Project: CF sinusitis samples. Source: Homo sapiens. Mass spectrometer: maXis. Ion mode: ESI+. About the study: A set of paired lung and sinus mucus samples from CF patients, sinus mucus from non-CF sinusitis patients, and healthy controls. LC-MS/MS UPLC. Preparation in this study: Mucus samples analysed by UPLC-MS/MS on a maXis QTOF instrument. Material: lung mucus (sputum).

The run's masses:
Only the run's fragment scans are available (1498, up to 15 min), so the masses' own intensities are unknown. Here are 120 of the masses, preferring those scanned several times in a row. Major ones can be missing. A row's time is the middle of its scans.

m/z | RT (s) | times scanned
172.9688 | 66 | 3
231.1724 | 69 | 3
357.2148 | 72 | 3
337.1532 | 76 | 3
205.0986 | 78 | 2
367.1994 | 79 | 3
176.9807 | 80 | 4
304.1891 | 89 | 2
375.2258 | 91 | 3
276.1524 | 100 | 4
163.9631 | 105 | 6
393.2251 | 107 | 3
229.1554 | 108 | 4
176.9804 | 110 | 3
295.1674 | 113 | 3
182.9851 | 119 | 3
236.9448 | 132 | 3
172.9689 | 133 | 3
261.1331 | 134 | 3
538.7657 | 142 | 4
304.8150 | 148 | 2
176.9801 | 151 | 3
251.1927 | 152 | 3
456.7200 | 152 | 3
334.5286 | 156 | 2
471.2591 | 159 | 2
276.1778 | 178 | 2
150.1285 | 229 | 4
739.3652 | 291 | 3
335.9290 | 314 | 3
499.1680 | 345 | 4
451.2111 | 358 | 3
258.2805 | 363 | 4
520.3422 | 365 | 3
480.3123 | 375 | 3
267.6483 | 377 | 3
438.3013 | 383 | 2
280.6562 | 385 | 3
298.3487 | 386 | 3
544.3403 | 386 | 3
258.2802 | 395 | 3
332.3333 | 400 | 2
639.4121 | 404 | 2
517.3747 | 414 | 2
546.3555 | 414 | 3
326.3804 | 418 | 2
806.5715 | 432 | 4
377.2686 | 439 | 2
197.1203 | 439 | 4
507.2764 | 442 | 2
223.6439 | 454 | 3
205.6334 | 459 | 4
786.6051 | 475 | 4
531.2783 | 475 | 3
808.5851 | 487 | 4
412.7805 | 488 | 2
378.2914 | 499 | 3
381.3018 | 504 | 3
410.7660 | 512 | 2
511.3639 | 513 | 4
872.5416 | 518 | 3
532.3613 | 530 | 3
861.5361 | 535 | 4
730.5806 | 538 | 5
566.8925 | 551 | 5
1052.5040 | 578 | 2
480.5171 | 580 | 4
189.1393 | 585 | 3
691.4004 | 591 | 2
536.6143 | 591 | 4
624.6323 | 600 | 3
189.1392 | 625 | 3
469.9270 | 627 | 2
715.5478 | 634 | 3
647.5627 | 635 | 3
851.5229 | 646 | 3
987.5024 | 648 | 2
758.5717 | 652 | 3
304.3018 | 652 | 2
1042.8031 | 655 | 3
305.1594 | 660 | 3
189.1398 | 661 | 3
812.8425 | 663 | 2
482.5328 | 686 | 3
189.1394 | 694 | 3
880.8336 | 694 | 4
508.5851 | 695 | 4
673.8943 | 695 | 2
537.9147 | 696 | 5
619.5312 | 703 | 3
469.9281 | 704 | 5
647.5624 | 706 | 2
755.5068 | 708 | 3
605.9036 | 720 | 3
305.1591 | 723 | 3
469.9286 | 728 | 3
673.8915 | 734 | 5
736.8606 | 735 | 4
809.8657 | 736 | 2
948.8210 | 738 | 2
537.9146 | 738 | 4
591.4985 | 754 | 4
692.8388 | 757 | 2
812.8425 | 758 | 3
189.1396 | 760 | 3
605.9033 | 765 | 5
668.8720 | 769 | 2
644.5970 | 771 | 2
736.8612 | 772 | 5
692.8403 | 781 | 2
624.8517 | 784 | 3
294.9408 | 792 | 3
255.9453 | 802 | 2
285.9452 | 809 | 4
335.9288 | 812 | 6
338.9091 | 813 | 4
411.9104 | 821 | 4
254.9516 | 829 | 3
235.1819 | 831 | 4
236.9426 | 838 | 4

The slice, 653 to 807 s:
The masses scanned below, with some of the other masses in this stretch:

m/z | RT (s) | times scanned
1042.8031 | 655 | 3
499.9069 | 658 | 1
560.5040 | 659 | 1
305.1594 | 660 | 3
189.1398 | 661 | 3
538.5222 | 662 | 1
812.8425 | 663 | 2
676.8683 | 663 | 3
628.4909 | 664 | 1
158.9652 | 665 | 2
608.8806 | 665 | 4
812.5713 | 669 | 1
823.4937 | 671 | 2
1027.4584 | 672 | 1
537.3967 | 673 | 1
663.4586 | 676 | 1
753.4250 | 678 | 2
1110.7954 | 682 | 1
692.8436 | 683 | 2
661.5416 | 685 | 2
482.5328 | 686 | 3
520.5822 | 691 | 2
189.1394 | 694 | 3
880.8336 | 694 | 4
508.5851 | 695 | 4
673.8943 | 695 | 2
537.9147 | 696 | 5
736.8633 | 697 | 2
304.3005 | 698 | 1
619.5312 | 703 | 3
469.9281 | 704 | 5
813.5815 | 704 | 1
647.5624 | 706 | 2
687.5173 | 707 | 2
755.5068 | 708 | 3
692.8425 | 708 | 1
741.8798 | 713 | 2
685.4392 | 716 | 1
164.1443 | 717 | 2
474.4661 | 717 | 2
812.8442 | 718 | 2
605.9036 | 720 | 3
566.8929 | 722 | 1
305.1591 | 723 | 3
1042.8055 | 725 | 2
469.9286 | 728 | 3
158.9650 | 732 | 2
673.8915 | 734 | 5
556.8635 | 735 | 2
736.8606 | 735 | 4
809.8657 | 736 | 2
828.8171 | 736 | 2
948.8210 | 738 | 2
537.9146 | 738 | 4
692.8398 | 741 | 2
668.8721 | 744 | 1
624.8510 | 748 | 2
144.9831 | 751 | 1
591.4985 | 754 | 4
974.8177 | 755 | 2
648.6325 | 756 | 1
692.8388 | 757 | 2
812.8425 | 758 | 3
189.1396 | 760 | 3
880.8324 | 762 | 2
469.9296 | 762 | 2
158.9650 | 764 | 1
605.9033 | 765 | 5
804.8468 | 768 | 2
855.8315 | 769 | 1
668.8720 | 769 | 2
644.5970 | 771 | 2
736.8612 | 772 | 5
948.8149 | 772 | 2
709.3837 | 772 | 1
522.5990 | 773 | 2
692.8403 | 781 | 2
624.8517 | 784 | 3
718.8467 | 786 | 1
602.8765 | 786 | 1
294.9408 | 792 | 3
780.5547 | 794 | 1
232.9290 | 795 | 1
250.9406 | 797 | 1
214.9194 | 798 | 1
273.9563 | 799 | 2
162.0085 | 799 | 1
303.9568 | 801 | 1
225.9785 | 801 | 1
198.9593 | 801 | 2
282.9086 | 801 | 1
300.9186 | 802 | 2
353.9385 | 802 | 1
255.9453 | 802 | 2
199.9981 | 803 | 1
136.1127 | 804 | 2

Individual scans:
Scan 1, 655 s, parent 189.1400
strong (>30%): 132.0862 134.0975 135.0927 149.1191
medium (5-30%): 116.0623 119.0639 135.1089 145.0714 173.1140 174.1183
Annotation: Ion formula probably C12H17N2+.

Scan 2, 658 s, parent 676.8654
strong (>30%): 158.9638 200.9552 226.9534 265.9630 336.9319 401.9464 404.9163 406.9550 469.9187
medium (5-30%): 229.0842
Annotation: Likely inorganic or metal-containing ion. (p = 0.65)

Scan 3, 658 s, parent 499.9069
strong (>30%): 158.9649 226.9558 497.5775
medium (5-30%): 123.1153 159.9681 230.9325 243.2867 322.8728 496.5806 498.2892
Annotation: Likely inorganic or metal-containing ion. (p = 0.65)

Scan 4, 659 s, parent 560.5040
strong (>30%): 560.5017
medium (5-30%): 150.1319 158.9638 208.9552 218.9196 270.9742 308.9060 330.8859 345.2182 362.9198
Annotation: Composition C34H67NNaO3+; not identified further. Another ion of the same compound would help confirm this.

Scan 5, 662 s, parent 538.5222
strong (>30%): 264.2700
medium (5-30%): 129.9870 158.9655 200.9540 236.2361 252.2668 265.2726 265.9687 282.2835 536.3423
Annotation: Likely the lipid Cer 34:1;O2 (C34H67NO3, [M+H]+). (p = 0.90)

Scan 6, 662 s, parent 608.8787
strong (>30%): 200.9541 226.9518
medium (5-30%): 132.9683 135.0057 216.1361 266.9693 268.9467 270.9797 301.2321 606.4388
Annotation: Likely inorganic or metal-containing ion. (p = 0.65)

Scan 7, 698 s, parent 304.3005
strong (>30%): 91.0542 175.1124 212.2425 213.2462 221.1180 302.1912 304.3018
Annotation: Ion formula probably C21H38N+. This scan alone may not settle the call.

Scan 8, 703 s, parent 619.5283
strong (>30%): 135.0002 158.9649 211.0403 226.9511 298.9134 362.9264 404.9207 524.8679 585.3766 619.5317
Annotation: Likely inorganic or metal-containing ion. (p = 0.65)

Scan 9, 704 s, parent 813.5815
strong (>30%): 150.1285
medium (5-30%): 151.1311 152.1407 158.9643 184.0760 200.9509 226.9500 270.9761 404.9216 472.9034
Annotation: Ion formula probably C44H82N2O9P+. (p = 0.57)

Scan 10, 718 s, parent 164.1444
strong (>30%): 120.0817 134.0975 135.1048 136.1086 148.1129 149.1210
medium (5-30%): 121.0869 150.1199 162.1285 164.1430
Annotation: C11H18N+; most likely C11H17N as [M+H]+. No structure assigned. (p = 0.96)

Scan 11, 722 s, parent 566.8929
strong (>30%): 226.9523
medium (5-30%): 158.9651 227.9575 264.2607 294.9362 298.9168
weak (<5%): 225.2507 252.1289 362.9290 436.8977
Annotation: Likely salt cluster ion. (p = 0.65)

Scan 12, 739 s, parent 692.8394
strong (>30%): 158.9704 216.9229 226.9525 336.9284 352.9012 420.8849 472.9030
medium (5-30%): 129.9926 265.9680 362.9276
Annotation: Likely inorganic or metal-containing ion. (p = 0.65)

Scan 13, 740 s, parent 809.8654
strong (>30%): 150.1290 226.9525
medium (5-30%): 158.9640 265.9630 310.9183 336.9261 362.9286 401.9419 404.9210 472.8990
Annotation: No annotation.

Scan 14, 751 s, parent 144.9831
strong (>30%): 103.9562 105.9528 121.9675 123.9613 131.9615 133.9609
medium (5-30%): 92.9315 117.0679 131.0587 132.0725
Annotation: Likely inorganic or metal-containing ion. (p = 0.80)

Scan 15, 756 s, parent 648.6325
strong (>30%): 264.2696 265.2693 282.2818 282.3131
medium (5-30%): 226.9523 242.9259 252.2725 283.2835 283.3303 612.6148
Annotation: Lipid: Cer 18:1;O2/24:1 (C42H81NO3, [M+H]+).

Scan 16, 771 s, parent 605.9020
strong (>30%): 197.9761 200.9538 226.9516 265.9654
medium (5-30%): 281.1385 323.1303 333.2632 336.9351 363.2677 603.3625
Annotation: Likely inorganic or metal-containing ion. (p = 0.65)

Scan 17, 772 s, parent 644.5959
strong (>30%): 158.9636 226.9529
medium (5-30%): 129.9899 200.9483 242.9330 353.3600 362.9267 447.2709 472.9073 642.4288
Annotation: Likely inorganic or metal-containing ion. (p = 0.65)

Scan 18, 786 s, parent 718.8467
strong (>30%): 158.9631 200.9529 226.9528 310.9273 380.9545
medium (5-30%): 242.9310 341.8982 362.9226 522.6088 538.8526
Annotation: Candidate ion formulas, none certain: C14H15BrCl2KN2O20+, score 0.65. Top candidate: [M+K]+ of C14H15BrCl2N2O20.

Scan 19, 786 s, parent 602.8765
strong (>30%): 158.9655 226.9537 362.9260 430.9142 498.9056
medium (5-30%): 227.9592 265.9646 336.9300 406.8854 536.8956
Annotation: Likely inorganic or metal-containing ion. (p = 0.65)

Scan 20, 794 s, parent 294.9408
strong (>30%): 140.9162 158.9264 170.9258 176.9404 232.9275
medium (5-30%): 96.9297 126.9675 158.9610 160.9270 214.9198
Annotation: Likely salt cluster ion. (p = 0.65)

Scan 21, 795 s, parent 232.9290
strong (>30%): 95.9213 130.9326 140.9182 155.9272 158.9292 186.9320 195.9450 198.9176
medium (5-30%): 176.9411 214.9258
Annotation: Likely inorganic or metal-containing ion. (p = 0.65)

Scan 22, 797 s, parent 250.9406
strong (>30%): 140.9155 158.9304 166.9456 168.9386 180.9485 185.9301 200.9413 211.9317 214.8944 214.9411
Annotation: Likely inorganic or metal-containing ion. (p = 0.65)

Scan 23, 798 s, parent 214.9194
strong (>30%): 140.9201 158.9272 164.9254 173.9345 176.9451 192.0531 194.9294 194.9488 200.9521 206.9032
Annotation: Likely inorganic or metal-containing ion. (p = 0.65)

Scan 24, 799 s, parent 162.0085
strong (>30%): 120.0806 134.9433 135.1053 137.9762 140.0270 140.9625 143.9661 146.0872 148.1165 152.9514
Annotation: Likely inorganic or metal-containing ion. (p = 0.65)

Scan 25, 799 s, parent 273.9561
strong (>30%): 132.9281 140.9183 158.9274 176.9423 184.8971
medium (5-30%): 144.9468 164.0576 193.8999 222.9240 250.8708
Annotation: Likely inorganic or metal-containing ion. (p = 0.65)

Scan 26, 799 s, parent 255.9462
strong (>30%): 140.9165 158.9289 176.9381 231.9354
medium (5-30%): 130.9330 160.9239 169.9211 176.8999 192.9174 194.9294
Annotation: Likely inorganic or metal-containing ion. (p = 0.65)

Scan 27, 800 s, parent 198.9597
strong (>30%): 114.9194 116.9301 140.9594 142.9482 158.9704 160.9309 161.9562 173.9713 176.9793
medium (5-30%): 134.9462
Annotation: Likely inorganic or metal-containing ion. (p = 0.65)

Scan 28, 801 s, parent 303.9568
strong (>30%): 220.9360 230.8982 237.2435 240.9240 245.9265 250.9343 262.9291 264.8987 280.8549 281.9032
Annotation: Likely inorganic or metal-containing ion. (p = 0.65)

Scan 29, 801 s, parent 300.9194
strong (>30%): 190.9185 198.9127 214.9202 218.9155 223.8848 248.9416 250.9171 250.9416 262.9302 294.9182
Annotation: Likely inorganic or metal-containing ion. (p = 0.65)

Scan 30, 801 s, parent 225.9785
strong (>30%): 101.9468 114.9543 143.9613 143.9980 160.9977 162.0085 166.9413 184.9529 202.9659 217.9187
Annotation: Likely inorganic or metal-containing ion. (p = 0.65)

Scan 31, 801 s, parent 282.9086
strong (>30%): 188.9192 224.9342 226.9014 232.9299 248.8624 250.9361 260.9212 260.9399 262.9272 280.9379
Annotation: Likely inorganic or metal-containing ion. (p = 0.65)

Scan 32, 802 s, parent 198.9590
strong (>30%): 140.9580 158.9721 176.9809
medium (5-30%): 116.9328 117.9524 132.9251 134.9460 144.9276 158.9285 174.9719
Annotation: Likely inorganic or metal-containing ion. (p = 0.65)

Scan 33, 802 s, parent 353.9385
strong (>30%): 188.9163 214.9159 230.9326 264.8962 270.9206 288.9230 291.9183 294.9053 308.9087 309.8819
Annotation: Likely inorganic or metal-containing ion. (p = 0.65)

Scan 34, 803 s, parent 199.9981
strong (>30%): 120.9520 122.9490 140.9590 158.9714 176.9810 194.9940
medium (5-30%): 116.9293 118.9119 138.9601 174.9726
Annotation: Likely inorganic or metal-containing ion. (p = 0.65)

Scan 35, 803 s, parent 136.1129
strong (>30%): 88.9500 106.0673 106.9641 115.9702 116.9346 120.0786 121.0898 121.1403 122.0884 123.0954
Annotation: Composition C9H14N+; not identified further. Some main peaks are unassigned, so the spectrum may be mixed.

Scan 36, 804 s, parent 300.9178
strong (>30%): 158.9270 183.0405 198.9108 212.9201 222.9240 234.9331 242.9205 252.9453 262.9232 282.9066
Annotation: Likely inorganic or metal-containing ion. (p = 0.65)

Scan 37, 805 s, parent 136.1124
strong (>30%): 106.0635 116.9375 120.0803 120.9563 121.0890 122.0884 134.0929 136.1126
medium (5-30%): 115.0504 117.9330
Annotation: Ion formula probably C9H14N+. This scan alone may not settle the call. Some main peaks are unassigned, so the spectrum may be mixed.

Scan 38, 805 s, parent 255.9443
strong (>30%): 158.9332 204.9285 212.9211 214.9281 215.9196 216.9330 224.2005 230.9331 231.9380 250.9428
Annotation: Likely inorganic or metal-containing ion. (p = 0.65)

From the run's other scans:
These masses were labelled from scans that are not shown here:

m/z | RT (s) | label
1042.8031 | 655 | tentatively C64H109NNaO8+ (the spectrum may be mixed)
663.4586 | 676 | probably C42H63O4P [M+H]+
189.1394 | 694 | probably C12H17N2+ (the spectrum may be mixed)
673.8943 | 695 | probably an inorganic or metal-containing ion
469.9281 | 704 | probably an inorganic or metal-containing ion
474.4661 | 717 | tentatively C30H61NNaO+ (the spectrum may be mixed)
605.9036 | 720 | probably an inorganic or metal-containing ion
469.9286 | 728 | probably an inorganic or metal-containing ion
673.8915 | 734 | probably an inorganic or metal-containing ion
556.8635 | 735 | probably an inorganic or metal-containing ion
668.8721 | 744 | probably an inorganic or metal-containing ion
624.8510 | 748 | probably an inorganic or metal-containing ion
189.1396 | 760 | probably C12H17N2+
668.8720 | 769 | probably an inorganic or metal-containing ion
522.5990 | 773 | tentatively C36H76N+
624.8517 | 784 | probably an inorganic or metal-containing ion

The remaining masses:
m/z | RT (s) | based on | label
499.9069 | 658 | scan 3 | probably an inorganic or metal-containing ion
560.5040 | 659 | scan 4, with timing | probably [M+Na]+ of the molecule that gives 538.5222 (likely Cer 34:1;O2)
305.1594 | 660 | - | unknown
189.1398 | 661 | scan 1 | tentatively C12H17N2+
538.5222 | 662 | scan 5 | likely Cer 34:1;O2, C34H67NO3 [M+H]+
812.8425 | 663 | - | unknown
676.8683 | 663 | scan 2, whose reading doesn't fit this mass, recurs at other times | unknown (perhaps background, or a peak's tail)
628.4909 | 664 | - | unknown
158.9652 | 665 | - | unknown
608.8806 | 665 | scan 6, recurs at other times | probably an inorganic or metal-containing ion (perhaps background, or a peak's tail)
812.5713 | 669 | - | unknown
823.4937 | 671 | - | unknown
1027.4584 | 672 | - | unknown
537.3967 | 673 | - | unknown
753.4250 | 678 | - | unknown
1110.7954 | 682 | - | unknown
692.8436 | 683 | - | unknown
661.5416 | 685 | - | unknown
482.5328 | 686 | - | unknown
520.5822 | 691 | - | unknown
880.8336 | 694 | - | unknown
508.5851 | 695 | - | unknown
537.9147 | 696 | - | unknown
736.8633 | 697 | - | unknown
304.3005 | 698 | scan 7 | tentatively C21H38N+
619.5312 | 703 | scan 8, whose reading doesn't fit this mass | unknown
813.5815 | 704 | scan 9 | tentatively C44H82N2O9P+
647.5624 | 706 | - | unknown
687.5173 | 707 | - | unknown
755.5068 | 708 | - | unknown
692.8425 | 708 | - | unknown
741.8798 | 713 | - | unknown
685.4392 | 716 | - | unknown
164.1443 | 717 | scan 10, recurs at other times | probably C11H17N [M+H]+ (perhaps background, or a peak's tail)
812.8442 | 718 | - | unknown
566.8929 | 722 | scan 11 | probably a salt cluster ion
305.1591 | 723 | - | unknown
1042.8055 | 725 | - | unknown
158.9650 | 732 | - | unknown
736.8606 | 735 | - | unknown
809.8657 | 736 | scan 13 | unknown
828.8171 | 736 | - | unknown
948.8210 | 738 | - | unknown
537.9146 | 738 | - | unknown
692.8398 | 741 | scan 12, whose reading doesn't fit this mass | unknown
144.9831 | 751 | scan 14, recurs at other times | probably an inorganic or metal-containing ion (perhaps background, or a peak's tail)
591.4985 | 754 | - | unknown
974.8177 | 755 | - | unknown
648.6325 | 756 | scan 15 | Cer 18:1;O2/24:1, C42H81NO3 [M+H]+
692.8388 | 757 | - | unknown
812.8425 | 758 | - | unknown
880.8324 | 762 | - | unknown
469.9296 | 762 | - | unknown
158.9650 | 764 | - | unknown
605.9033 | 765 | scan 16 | probably an inorganic or metal-containing ion
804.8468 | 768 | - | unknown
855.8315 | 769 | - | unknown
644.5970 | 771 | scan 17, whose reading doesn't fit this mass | unknown
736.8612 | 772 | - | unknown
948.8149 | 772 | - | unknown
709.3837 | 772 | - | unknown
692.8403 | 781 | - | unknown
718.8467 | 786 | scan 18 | unknown
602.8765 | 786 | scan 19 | probably an inorganic or metal-containing ion
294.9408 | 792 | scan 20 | probably a salt cluster ion
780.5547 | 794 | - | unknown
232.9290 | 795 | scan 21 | probably an inorganic or metal-containing ion
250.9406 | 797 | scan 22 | probably an inorganic or metal-containing ion
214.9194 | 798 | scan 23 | probably an inorganic or metal-containing ion
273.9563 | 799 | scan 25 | probably an inorganic or metal-containing ion
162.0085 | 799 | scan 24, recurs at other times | probably an inorganic or metal-containing ion (perhaps background, or a peak's tail)
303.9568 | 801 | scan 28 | probably an inorganic or metal-containing ion
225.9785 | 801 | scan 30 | probably an inorganic or metal-containing ion
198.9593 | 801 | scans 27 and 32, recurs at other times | probably an inorganic or metal-containing ion (perhaps background, or a peak's tail)
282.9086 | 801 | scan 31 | probably an inorganic or metal-containing ion
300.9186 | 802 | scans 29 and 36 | probably an inorganic or metal-containing ion
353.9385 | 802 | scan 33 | probably an inorganic or metal-containing ion
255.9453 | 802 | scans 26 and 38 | probably an inorganic or metal-containing ion
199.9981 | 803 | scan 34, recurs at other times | probably an inorganic or metal-containing ion (perhaps background, or a peak's tail)
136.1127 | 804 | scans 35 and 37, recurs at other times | probably C9H14N+ (the spectrum may be mixed) (perhaps background, or a peak's tail)

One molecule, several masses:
- At 662 s, 2 masses probably come from one molecule, likely Cer 34:1;O2 (C34H67NO3): 538.5222 [M+H]+ and 560.5040 [M+Na]+.